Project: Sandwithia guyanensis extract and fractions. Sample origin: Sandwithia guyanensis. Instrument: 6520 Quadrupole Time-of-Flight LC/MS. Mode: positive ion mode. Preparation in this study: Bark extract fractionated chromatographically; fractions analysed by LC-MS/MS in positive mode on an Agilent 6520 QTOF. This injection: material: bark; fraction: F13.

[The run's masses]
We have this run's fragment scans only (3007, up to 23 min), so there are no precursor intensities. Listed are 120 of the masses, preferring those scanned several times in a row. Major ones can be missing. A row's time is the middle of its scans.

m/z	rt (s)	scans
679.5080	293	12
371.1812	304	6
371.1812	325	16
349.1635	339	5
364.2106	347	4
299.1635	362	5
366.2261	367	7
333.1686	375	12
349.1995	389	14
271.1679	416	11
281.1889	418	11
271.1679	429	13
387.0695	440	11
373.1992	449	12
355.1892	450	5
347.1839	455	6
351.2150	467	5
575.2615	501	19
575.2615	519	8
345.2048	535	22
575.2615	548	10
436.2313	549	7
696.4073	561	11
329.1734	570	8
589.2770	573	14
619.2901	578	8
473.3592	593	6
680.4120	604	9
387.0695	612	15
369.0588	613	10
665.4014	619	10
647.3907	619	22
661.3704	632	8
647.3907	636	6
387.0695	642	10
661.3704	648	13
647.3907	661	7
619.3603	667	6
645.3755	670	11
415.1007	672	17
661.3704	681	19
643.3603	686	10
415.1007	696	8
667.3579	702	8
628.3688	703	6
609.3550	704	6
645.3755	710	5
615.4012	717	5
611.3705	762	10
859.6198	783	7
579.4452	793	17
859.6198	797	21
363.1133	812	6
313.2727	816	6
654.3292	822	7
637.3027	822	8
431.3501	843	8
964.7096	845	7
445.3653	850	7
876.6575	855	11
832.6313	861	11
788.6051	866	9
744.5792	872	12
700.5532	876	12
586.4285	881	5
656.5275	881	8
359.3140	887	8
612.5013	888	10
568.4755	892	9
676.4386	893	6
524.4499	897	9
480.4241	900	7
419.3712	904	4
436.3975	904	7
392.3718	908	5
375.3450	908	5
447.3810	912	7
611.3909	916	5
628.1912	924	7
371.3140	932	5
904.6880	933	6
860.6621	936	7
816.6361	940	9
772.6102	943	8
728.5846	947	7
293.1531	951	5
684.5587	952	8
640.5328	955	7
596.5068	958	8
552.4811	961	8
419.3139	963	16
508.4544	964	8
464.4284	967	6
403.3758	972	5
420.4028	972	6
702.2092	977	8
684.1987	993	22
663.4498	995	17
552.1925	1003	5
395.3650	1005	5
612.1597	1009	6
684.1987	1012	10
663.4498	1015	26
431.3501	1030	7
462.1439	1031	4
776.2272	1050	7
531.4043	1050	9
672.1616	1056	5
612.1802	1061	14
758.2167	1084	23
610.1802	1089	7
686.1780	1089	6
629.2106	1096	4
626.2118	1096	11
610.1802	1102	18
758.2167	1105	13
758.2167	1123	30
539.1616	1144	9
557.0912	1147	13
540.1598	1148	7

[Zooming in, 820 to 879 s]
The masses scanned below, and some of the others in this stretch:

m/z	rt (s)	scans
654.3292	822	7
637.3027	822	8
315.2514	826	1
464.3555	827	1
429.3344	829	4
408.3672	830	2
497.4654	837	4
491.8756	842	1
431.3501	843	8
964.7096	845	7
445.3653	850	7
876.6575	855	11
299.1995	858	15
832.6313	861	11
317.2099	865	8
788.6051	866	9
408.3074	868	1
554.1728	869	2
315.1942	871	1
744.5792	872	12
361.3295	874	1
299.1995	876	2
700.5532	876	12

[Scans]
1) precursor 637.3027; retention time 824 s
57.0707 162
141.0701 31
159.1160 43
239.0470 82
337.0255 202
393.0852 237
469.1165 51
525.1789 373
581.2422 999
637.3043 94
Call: [M+H]+ of C33H50O8P2; best candidate, uncertain: CC(C)(C)c1ccc(OP2(=O)OCC3(CO2)COP(=O)(Oc2ccc(C(C)(C)C)cc2C(C)(C)C)OC3)c(C(C)(C)C)c1. A better scan would help confirm this.
Ranked candidates for C33H50O8P2 [M+H]+:
- 0.60 CC(C)(C)c1ccc(OP2(=O)OCC3(CO2)COP(=O)(Oc2ccc(C(C)(C)C)cc2C(C)(C)C)OC3)c(C(C)(C)C)c1
- 0.40 not listed
Peak formulas, by exact mass:
- 57.0707: C4H9+
- 159.1160: C12H15+
- 239.0470: C11H12O4P+
- 337.0255: C18H10O5P+
- 393.0852: C15H23O8P2+
- 469.1165: C21H27O8P2+ (C12H24 lost)
- 525.1789: C25H35O8P2+ (C8H16 lost)
- 581.2422: C29H43O8P2+ (C4H8 lost)
- 637.3043: precursor

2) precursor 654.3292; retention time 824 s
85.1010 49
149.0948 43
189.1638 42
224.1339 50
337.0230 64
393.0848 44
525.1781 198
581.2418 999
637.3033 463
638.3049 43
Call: Elutes with scan 1, and together they fit one molecule, C33H50O8P2, as [M+H]+ there and [M+NH4]+ here. [M+NH4]+ of C33H50O8P2; best candidate, uncertain: CC(C)(C)c1ccc(OP2(=O)OCC3(CO2)COP(=O)(Oc2ccc(C(C)(C)C)cc2C(C)(C)C)OC3)c(C(C)(C)C)c1.
Ranked candidates for C33H50O8P2 [M+NH4]+:
- 0.63 CC(C)(C)c1ccc(OP2(=O)OCC3(CO2)COP(=O)(Oc2ccc(C(C)(C)C)cc2C(C)(C)C)OC3)c(C(C)(C)C)c1
- 0.37 not listed
Peak formulas, by exact mass:
- 85.1010: C6H13+
- 189.1638: C14H21+
- 337.0230: C11H15O8P2+
- 393.0848: C15H23O8P2+
- 525.1781: C25H35O8P2+ (C8H19N lost)
- 581.2418: C29H43O8P2+ (C4H11N lost)
- 637.3033: C33H51O8P2+ (NH3 lost)

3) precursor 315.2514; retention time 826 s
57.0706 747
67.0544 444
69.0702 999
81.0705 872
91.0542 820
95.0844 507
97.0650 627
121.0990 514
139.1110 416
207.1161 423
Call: C18H35O4+; most likely C18H34O4 as [M+H]+. No structure assigned.
Ranked candidates for C18H34O4 [M+H]+:
- 0.24 Dibutyl sebacate, CCCCOC(=O)CCCCCCCCC(=O)OCCCC
- 0.76 not listed
Peak formulas, by exact mass:
- 57.0706: C4H9+
- 67.0544: C5H7+
- 69.0702: C5H9+
- 81.0705: C6H9+
- 91.0542: C7H7+
- 97.0650: C6H9O+
- 139.1110: C9H15O+ (C9H20O3 lost)

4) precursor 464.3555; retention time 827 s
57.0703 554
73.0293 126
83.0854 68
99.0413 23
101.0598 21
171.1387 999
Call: C24H46O7, seen as [M+NH4]+; assigned to Tetraethylene glycol di(2-ethylhexanoate), CCCCC(CC)C(=O)OCCOCCOCCOCCOC(=O)C(CC)CCCC.
Ranked candidates for C24H46O7 [M+NH4]+:
- 0.91 Tetraethylene glycol di(2-ethylhexanoate), CCCCC(CC)C(=O)OCCOCCOCCOCCOC(=O)C(CC)CCCC
- 0.09 not listed
Peak formulas, by exact mass:
- 57.0703: C4H9+ (*CCCC)
- 73.0293: C3H5O2+
- 83.0854: C6H11+
- 171.1387: C10H19O2+ (*CCOC(=O)C(CC)CCCC)

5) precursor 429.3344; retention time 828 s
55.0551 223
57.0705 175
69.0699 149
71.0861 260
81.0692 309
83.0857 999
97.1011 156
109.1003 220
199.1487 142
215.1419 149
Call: Composition C28H45O3+; not identified further.
Peak formulas, by exact mass:
- 55.0551: C4H7+
- 57.0705: C4H9+
- 69.0699: C5H9+
- 71.0861: C5H11+
- 81.0692: C6H9+
- 83.0857: C6H11+
- 97.1011: C7H13+
- 109.1003: C8H13+
- 199.1487: C15H19+

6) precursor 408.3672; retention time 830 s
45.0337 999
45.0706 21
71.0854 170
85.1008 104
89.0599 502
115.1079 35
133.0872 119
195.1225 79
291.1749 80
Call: Best ion formula, uncertain: C22H50NO5+. This spectrum alone may not be enough to confirm it.
Ranked candidates for C22H46O5 [M+NH4]+:
- 0.16 2-[2-[2-(2-tetradecoxyethoxy)ethoxy]ethoxy]ethanol, CCCCCCCCCCCCCCOCCOCCOCCOCCO
- 0.84 not listed
Peak formulas, by exact mass:
- 45.0337: C2H5O+
- 71.0854: C5H11+
- 85.1008: C6H13+
- 195.1225: C8H19O5+

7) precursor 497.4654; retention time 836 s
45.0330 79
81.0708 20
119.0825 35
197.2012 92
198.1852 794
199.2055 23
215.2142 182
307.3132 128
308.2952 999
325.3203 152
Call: C30H61N2O3+; most likely C30H60N2O3 as [M+H]+. No structure assigned.
Ranked candidates for C30H60N2O3 [M+H]+:
- 0.48 N-[2-(decanoylamino)ethyl]-12-hydroxyoctadecanamide, CCCCCCCCCC(=O)NCCNC(=O)CCCCCCCCCCC(O)CCCCCC
- 0.52 not listed
Peak formulas, by exact mass:
- 45.0330: C2H5O+
- 197.2012: C12H25N2+
- 198.1852: C12H24NO+
- 308.2952: C20H38NO+ (C10H23NO2 lost)
- 325.3203: C20H41N2O+ (C10H20O2 lost)

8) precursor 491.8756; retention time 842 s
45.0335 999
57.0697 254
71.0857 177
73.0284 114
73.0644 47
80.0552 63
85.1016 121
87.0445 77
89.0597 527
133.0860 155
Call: Low-mass fragments fit 133.0860 C6H13O3+, 89.0597 C4H9O2+, 87.0445 C4H7O2+, 85.1016 C6H13+, 73.0284 C3H5O2+, 71.0857 C5H11+, 57.0697 C4H9+, 45.0335 C2H5O+. Often a marker: 133.0860 (polyethylene glycol unit), 89.0597 (polyethylene glycol unit); isomers are possible.

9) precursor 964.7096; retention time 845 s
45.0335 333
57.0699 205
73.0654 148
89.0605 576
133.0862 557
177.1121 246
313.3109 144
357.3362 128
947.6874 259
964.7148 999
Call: [M+NH4]+ of C48H98O17; a weak lead is CCCCCCCCCCCCCCCCOCCOCCOCCOCCOCCOCCOCCOCCOCCOCCOCCOCCOCCOCCOCCOCCO or something close to it.
Ranked candidates for C48H98O17 [M+NH4]+:
- 0.11 CCCCCCCCCCCCCCCCOCCOCCOCCOCCOCCOCCOCCOCCOCCOCCOCCOCCOCCOCCOCCOCCO
- 0.89 not listed
Peak formulas, by exact mass:
- 45.0335: C2H5O+
- 57.0699: C4H9+
- 73.0654: C4H9O+
- 89.0605: C4H9O2+
- 133.0862: C6H13O3+
- 177.1121: C8H17O4+
- 313.3109: C20H41O2+
- 357.3362: C22H45O3+
- 947.6874: C48H99O17+ (NH3 lost)
- 964.7148: precursor

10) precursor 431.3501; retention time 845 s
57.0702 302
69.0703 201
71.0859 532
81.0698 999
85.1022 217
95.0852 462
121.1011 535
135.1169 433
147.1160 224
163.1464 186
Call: Composition C28H47O3+; not identified further.
Peak formulas, by exact mass:
- 57.0702: C4H9+
- 69.0703: C5H9+
- 71.0859: C5H11+
- 81.0698: C6H9+
- 95.0852: C7H11+
- 121.1011: C9H13+
- 135.1169: C10H15+
- 147.1160: C11H15+

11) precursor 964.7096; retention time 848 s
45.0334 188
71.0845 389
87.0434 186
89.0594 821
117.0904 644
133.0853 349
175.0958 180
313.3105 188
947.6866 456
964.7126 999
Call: Best ion formula, uncertain: C48H102NO17+.
Ranked candidates for C48H98O17 [M+NH4]+:
- 0.13 CCCCCCCCCCCCCCCCOCCOCCOCCOCCOCCOCCOCCOCCOCCOCCOCCOCCOCCOCCOCCOCCO
- 0.04 CCCCCCCCCCCCCCOCCOCCOCCOCCOCCOCCOCCOCCOCCOCCOCCOCCOCCOCCOCCCOCCCO
- 0.83 not listed
Peak formulas, by exact mass:
- 45.0334: C2H5O+
- 87.0434: C4H7O2+
- 89.0594: C4H9O2+
- 117.0904: C6H13O2+
- 133.0853: C6H13O3+
- 175.0958: C8H15O4+
- 313.3105: C20H41O2+
- 947.6866: C48H99O17+ (NH3 lost)
- 964.7126: precursor

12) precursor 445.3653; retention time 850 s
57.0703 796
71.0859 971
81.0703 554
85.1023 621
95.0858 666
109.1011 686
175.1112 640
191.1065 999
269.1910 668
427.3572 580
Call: C29H49O3+; most likely C29H48O3 as [M+H]+. No structure assigned.
Peak formulas, by exact mass:
- 57.0703: C4H9+
- 71.0859: C5H11+
- 81.0703: C6H9+
- 95.0858: C7H11+
- 109.1011: C8H13+
- 175.1112: C12H15O+
- 191.1065: C12H15O2+
- 427.3572: C29H47O2+ (H2O lost)

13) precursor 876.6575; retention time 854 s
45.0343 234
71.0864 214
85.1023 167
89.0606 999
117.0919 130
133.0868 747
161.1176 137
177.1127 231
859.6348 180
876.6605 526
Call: [M+NH4]+ of C44H90O15; a weak lead is CCCCCCCCCCCCCCCCOCCOCCOCCOCCOCCOCCOCCOCCOCCOCCOCCOCCOCCOCCO or something close to it. A better scan would help confirm this.
Ranked candidates for C44H90O15 [M+NH4]+:
- 0.24 CCCCCCCCCCCCCCCCOCCOCCOCCOCCOCCOCCOCCOCCOCCOCCOCCOCCOCCOCCO
- 0.76 not listed
Peak formulas, by exact mass:
- 45.0343: C2H5O+
- 71.0864: C5H11+
- 89.0606: C4H9O2+
- 117.0919: C6H13O2+
- 133.0868: C6H13O3+
- 161.1176: C8H17O3+
- 177.1127: C8H17O4+
- 859.6348: C44H91O15+ (NH3 lost)
- 876.6605: precursor

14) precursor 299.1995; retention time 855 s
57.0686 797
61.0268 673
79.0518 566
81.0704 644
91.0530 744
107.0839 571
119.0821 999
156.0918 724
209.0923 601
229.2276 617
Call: Best ion formula, uncertain: C20H27O2+.

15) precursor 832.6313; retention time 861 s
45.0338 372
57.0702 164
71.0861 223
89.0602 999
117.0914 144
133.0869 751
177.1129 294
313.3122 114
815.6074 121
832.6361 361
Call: C42H90NO14+; most likely C42H86O14 as [M+NH4]+. No structure assigned.
Peak formulas, by exact mass:
- 45.0338: C2H5O+
- 57.0702: C4H9+
- 71.0861: C5H11+
- 89.0602: C4H9O2+
- 117.0914: C6H13O2+
- 133.0869: C6H13O3+
- 177.1129: C8H17O4+
- 815.6074: C42H87O14+ (NH3 lost)
- 832.6361: precursor

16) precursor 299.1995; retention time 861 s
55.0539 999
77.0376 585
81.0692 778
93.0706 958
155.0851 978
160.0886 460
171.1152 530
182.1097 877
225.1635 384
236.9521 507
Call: Composition C20H27O2+; not identified further.
Peak formulas, by exact mass:
- 55.0539: C4H7+
- 81.0692: C6H9+
- 93.0706: C7H9+
- 155.0851: C12H11+ (C8H16O2 lost)
- 160.0886: C11H12O+•
- 182.1097: C14H14+•
- 225.1635: C17H21+ (C3H6O2 lost)

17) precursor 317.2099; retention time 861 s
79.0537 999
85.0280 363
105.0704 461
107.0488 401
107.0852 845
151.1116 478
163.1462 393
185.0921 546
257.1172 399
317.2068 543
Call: Low-mass fragments fit 107.0852 C8H11+, 105.0704 C8H9+, 85.0280 C4H5O2+, 79.0537 C6H7+.

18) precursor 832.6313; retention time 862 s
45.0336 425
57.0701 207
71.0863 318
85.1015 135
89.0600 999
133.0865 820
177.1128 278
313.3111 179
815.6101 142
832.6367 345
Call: C42H90NO14+; most likely C42H86O14 as [M+NH4]+. No structure assigned. Likely class: Organooxygen compounds.
Peak formulas, by exact mass:
- 45.0336: C2H5O+
- 57.0701: C4H9+
- 71.0863: C5H11+
- 85.1015: C6H13+
- 89.0600: C4H9O2+
- 133.0865: C6H13O3+
- 177.1128: C8H17O4+
- 313.3111: C20H41O2+
- 815.6101: C42H87O14+ (NH3 lost)
- 832.6367: precursor

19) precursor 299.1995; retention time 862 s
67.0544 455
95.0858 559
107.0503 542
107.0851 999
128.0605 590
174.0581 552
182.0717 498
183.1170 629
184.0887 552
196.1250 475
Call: Composition C20H27O2+; not identified further.
Peak formulas, by exact mass:
- 67.0544: C5H7+
- 95.0858: C7H11+
- 107.0851: C8H11+ (C12H16O2 lost)
- 183.1170: C14H15+ (C6H12O2 lost)
- 184.0887: C13H12O+•
- 196.1250: C15H16+•

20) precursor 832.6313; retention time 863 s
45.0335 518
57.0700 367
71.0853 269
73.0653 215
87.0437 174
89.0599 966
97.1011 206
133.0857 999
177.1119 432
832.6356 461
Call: C42H90NO14+; most likely C42H86O14 as [M+NH4]+. No structure assigned.
Peak formulas, by exact mass:
- 45.0335: C2H5O+
- 57.0700: C4H9+
- 71.0853: C5H11+
- 73.0653: C4H9O+
- 87.0437: C4H7O2+
- 89.0599: C4H9O2+
- 97.1011: C7H13+
- 133.0857: C6H13O3+
- 177.1119: C8H17O4+
- 832.6356: precursor

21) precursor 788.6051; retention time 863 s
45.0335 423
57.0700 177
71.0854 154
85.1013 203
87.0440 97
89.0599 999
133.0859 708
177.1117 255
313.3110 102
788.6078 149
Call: [M+NH4]+ of C40H82O13; a weak lead is CCCCCCCCCCCCCCCCOCCOCCOCCOCCOCCOCCOCCOCCOCCOCCOCCOCCO or something close to it.
Ranked candidates for C40H82O13 [M+NH4]+:
- 0.38 CCCCCCCCCCCCCCCCOCCOCCOCCOCCOCCOCCOCCOCCOCCOCCOCCOCCO
- 0.05 CCCCCCCCC(CCCCCC)COCCOCCOCCOCCOCCOCCOCCOCCOCCOCCOCCOCCO
- 0.04 CCCCCCCCCCCCC(CC)COCCOCCOCCOCCOCCOCCOCCOCCOCCOCCOCCOCCO
- 0.53 not listed
Peak formulas, by exact mass:
- 45.0335: C2H5O+
- 57.0700: C4H9+
- 71.0854: C5H11+
- 85.1013: C6H13+
- 87.0440: C4H7O2+
- 89.0599: C4H9O2+
- 133.0859: C6H13O3+
- 177.1117: C8H17O4+
- 313.3110: C20H41O2+
- 788.6078: precursor

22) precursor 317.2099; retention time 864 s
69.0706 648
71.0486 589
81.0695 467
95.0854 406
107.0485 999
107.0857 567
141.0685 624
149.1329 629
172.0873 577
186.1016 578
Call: Composition C20H29O3+; not identified further.
Peak formulas, by exact mass:
- 69.0706: C5H9+
- 71.0486: C4H7O+
- 81.0695: C6H9+
- 95.0854: C7H11+
- 107.0485: C7H7O+
- 107.0857: C8H11+
- 149.1329: C11H17+ (C9H12O3 lost)

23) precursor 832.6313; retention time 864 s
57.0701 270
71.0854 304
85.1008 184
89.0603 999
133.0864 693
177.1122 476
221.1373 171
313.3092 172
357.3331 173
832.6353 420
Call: C42H90NO14+; most likely C42H86O14 as [M+NH4]+. No structure assigned. Likely class: Organooxygen compounds.
Ranked candidates for C42H86O14 [M+NH4]+:
- 0.49 CCCCCCCCCCCCCCCCOCCOCCOCCOCCOCCOCCOCCOCCOCCOCCOCCOCCOCCO
- 0.51 not listed
Peak formulas, by exact mass:
- 57.0701: C4H9+
- 71.0854: C5H11+
- 85.1008: C6H13+
- 89.0603: C4H9O2+
- 133.0864: C6H13O3+
- 177.1122: C8H17O4+
- 313.3092: C20H41O2+
- 832.6353: precursor

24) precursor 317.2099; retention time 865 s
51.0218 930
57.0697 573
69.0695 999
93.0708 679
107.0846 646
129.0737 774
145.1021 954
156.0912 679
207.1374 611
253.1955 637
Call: Composition C20H29O3+; not identified further.
Peak formulas, by exact mass:
- 57.0697: C4H9+
- 69.0695: C5H9+
- 93.0708: C7H9+
- 107.0846: C8H11+
- 145.1021: C11H13+ (C9H16O3 lost)
- 207.1374: C13H19O2+ (C7H10O lost)
- 253.1955: C19H25+ (CH2O2 + H2O lost)

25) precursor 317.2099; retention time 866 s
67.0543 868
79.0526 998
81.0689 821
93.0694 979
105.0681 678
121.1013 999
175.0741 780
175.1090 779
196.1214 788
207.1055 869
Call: Composition C20H29O3+; not identified further.
Peak formulas, by exact mass:
- 67.0543: C5H7+
- 81.0689: C6H9+
- 93.0694: C7H9+
- 121.1013: C9H13+ (C11H16O3 lost)

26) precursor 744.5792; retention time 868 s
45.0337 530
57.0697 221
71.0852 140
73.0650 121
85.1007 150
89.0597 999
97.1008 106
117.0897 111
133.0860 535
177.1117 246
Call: C38H82NO12+; most likely C38H78O12 as [M+NH4]+. No structure assigned.
Ranked candidates for C38H78O12 [M+NH4]+:
- 0.44 CCCCCCCCCCCCCCCCOCCOCCOCCOCCOCCOCCOCCOCCOCCOCCOCCO
- 0.56 not listed
Peak formulas, by exact mass:
- 45.0337: C2H5O+
- 57.0697: C4H9+
- 71.0852: C5H11+
- 73.0650: C4H9O+
- 85.1007: C6H13+
- 89.0597: C4H9O2+
- 97.1008: C7H13+
- 133.0860: C6H13O3+
- 177.1117: C8H17O4+

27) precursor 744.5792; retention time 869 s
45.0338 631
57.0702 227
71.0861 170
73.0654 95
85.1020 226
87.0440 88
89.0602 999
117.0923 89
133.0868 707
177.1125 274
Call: C38H82NO12+; most likely C38H78O12 as [M+NH4]+. No structure assigned.
Ranked candidates for C38H78O12 [M+NH4]+:
- 0.44 CCCCCCCCCCCCCCCCOCCOCCOCCOCCOCCOCCOCCOCCOCCOCCOCCO
- 0.56 not listed
Peak formulas, by exact mass:
- 45.0338: C2H5O+
- 57.0702: C4H9+
- 71.0861: C5H11+
- 73.0654: C4H9O+
- 85.1020: C6H13+
- 87.0440: C4H7O2+
- 89.0602: C4H9O2+
- 133.0868: C6H13O3+
- 177.1125: C8H17O4+

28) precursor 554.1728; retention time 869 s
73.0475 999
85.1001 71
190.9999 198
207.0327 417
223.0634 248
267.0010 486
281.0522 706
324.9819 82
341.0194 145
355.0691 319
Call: Unassigned.

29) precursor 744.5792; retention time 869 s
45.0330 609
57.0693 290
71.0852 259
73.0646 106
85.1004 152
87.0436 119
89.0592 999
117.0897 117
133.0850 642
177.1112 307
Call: C38H82NO12+; most likely C38H78O12 as [M+NH4]+. No structure assigned. Likely class: Organooxygen compounds.
Ranked candidates for C38H78O12 [M+NH4]+:
- 0.44 CCCCCCCCCCCCCCCCOCCOCCOCCOCCOCCOCCOCCOCCOCCOCCOCCO
- 0.56 not listed
Peak formulas, by exact mass:
- 45.0330: C2H5O+
- 57.0693: C4H9+
- 71.0852: C5H11+
- 73.0646: C4H9O+
- 85.1004: C6H13+
- 87.0436: C4H7O2+
- 89.0592: C4H9O2+

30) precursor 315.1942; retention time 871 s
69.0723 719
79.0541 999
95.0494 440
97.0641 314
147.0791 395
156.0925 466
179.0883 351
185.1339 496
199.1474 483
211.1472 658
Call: Composition C20H27O3+; not identified further.

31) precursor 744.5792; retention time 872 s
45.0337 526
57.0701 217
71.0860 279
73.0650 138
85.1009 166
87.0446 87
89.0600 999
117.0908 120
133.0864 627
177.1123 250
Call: C38H82NO12+; most likely C38H78O12 as [M+NH4]+. No structure assigned.
Ranked candidates for C38H78O12 [M+NH4]+:
- 0.44 CCCCCCCCCCCCCCCCOCCOCCOCCOCCOCCOCCOCCOCCOCCOCCOCCO
- 0.56 not listed
Peak formulas, by exact mass:
- 45.0337: C2H5O+
- 57.0701: C4H9+
- 71.0860: C5H11+
- 73.0650: C4H9O+
- 85.1009: C6H13+
- 87.0446: C4H7O2+
- 89.0600: C4H9O2+
- 117.0908: C6H13O2+
- 133.0864: C6H13O3+
- 177.1123: C8H17O4+

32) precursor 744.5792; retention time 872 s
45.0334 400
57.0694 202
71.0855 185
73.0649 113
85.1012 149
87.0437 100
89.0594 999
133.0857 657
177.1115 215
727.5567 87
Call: C38H82NO12+; most likely C38H78O12 as [M+NH4]+. No structure assigned. Likely class: Organooxygen compounds.
Ranked candidates for C38H78O12 [M+NH4]+:
- 0.44 CCCCCCCCCCCCCCCCOCCOCCOCCOCCOCCOCCOCCOCCOCCOCCOCCO
- 0.56 not listed
Peak formulas, by exact mass:
- 45.0334: C2H5O+
- 57.0694: C4H9+
- 71.0855: C5H11+
- 73.0649: C4H9O+
- 85.1012: C6H13+
- 87.0437: C4H7O2+
- 89.0594: C4H9O2+
- 133.0857: C6H13O3+
- 177.1115: C8H17O4+
- 727.5567: C38H79O12+ (NH3 lost)

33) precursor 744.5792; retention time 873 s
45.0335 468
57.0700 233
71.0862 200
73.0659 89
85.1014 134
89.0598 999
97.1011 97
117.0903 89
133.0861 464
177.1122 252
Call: C38H82NO12+; most likely C38H78O12 as [M+NH4]+. No structure assigned.
Ranked candidates for C38H78O12 [M+NH4]+:
- 0.44 CCCCCCCCCCCCCCCCOCCOCCOCCOCCOCCOCCOCCOCCOCCOCCOCCO
- 0.56 not listed
Peak formulas, by exact mass:
- 45.0335: C2H5O+
- 57.0700: C4H9+
- 71.0862: C5H11+
- 85.1014: C6H13+
- 89.0598: C4H9O2+
- 97.1011: C7H13+
- 117.0903: C6H13O2+
- 133.0861: C6H13O3+
- 177.1122: C8H17O4+

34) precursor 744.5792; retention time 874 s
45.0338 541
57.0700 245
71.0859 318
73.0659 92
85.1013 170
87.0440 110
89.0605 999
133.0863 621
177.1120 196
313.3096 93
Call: C38H82NO12+; most likely C38H78O12 as [M+NH4]+. No structure assigned.
Ranked candidates for C38H78O12 [M+NH4]+:
- 0.44 CCCCCCCCCCCCCCCCOCCOCCOCCOCCOCCOCCOCCOCCOCCOCCOCCO
- 0.56 not listed
Peak formulas, by exact mass:
- 45.0338: C2H5O+
- 57.0700: C4H9+
- 71.0859: C5H11+
- 85.1013: C6H13+
- 87.0440: C4H7O2+
- 89.0605: C4H9O2+
- 133.0863: C6H13O3+
- 177.1120: C8H17O4+
- 313.3096: C20H41O2+

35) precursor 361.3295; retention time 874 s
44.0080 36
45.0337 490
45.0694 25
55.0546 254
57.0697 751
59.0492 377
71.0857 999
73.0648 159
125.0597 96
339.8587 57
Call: Best formula C21H44O4 as [M+H]+; not identified further.
Peak formulas, by exact mass:
- 45.0337: C2H5O+
- 55.0546: C4H7+
- 57.0697: C4H9+
- 59.0492: C3H7O+
- 71.0857: C5H11+
- 73.0648: C4H9O+

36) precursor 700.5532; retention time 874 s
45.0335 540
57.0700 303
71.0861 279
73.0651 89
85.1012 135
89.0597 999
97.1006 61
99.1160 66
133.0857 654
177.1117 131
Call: C36H78NO11+; most likely C36H74O11 as [M+NH4]+. No structure assigned.
Ranked candidates for C36H74O11 [M+NH4]+:
- 0.50 CCCCCCCCCCCCCCCCOCCOCCOCCOCCOCCOCCOCCOCCOCCOCCO
- 0.50 not listed
Peak formulas, by exact mass:
- 45.0335: C2H5O+
- 57.0700: C4H9+
- 71.0861: C5H11+
- 73.0651: C4H9O+
- 85.1012: C6H13+
- 89.0597: C4H9O2+
- 97.1006: C7H13+
- 99.1160: C7H15+
- 133.0857: C6H13O3+
- 177.1117: C8H17O4+

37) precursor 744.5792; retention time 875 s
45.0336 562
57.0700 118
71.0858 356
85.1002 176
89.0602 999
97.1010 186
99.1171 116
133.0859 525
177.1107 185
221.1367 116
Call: C38H82NO12+; most likely C38H78O12 as [M+NH4]+. No structure assigned.
Ranked candidates for C38H78O12 [M+NH4]+:
- 0.44 CCCCCCCCCCCCCCCCOCCOCCOCCOCCOCCOCCOCCOCCOCCOCCOCCO
- 0.56 not listed
Peak formulas, by exact mass:
- 45.0336: C2H5O+
- 57.0700: C4H9+
- 71.0858: C5H11+
- 89.0602: C4H9O2+
- 97.1010: C7H13+
- 99.1171: C7H15+
- 133.0859: C6H13O3+

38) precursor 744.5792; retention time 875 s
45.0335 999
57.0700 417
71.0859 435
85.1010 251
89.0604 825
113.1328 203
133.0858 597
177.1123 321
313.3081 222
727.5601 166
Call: [M+NH4]+ of C38H78O12; a weak lead is CCCCCCCCCCCCCCCCOCCOCCOCCOCCOCCOCCOCCOCCOCCOCCOCCO or something close to it. Likely class: Organooxygen compounds.
Ranked candidates for C38H78O12 [M+NH4]+:
- 0.44 CCCCCCCCCCCCCCCCOCCOCCOCCOCCOCCOCCOCCOCCOCCOCCOCCO
- 0.56 not listed
Peak formulas, by exact mass:
- 45.0335: C2H5O+
- 57.0700: C4H9+
- 71.0859: C5H11+
- 85.1010: C6H13+
- 89.0604: C4H9O2+
- 113.1328: C8H17+
- 133.0858: C6H13O3+
- 177.1123: C8H17O4+
- 727.5601: C38H79O12+ (NH3 lost)

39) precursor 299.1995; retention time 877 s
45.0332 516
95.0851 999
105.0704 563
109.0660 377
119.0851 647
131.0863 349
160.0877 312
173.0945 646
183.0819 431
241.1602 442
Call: Composition C20H27O2+; not identified further.
Ranked candidates:
- 0.23 Gestronol, CC(=O)C1(O)CCC2C3CCC4=CC(=O)CCC4C3CCC21C as [M+H-H2O]+
- 0.05 C=C1CCC2C3C(O)C=C4CC(=O)C=CC4(C)C3CCC12C as [M+H]+
- 0.72 not listed
Peak formulas, by exact mass:
- 45.0332: C2H5O+
- 95.0851: C7H11+
- 105.0704: C8H9+ (C12H18O2 lost)
- 119.0851: C9H11+ (C11H16O2 lost)
- 131.0863: C10H11+ (C10H16O2 lost)
- 160.0877: C11H12O+•

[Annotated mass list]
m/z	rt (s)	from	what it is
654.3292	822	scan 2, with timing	probably [M+NH4]+ of the molecule that gives 637.3027 (C33H50O8P2), usually a lab contaminant
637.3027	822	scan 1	tentatively CC(C)(C)c1ccc(OP2(=O)OCC3(CO2)COP(=O)(Oc2ccc(C(C)(C)C)cc2C(C)(C)C)OC3)c(C(C)(C)C)c1, C33H50O8P2 [M+H]+, usually a lab contaminant
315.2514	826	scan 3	probably C18H34O4 [M+H]+
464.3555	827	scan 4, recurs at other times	Tetraethylene glycol di(2-ethylhexanoate), C24H46O7 [M+NH4]+, usually a lab contaminant (perhaps background, or a peak's tail)
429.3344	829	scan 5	C28H45O3+
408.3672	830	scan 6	tentatively C22H50NO5+
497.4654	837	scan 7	probably C30H60N2O3 [M+H]+
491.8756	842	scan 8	unknown
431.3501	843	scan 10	C28H47O3+
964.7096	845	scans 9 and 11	tentatively CCCCCCCCCCCCCCCCOCCOCCOCCOCCOCCOCCOCCOCCOCCOCCOCCOCCOCCOCCOCCOCCO or an isomer, C48H98O17 [M+NH4]+, usually a lab contaminant
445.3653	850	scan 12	probably C29H48O3 [M+H]+
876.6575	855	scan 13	tentatively CCCCCCCCCCCCCCCCOCCOCCOCCOCCOCCOCCOCCOCCOCCOCCOCCOCCOCCOCCO or an isomer, C44H90O15 [M+NH4]+, usually a lab contaminant
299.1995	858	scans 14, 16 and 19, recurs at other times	tentatively C20H27O2+ (perhaps background, or a peak's tail)
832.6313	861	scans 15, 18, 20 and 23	probably C42H86O14 [M+NH4]+, in a PEG-type series, so probably a contaminant
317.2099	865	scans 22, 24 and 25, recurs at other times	C20H29O3+ (perhaps background, or a peak's tail)
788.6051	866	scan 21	tentatively CCCCCCCCCCCCCCCCOCCOCCOCCOCCOCCOCCOCCOCCOCCOCCOCCOCCO or an isomer, C40H82O13 [M+NH4]+, usually a lab contaminant
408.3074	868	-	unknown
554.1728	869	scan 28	unknown
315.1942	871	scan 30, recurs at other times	probably C20H27O3+ (perhaps background, or a peak's tail)
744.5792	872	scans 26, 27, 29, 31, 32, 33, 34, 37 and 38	tentatively CCCCCCCCCCCCCCCCOCCOCCOCCOCCOCCOCCOCCOCCOCCOCCOCCO or an isomer, C38H78O12 [M+NH4]+, usually a lab contaminant
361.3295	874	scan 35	probably C21H44O4 [M+H]+
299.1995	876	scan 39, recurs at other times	C20H27O2+ (perhaps background, or a peak's tail)
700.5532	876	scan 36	probably C36H74O11 [M+NH4]+, in a PEG-type series, so probably a contaminant

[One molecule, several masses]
- At 822 s, 2 masses probably come from one molecule, tentatively CC(C)(C)c1ccc(OP2(=O)OCC3(CO2)COP(=O)(Oc2ccc(C(C)(C)C)cc2C(C)(C)C)OC3)c(C(C)(C)C)c1 (C33H50O8P2), usually a lab contaminant: 637.3027 [M+H]+ and 654.3292 [M+NH4]+.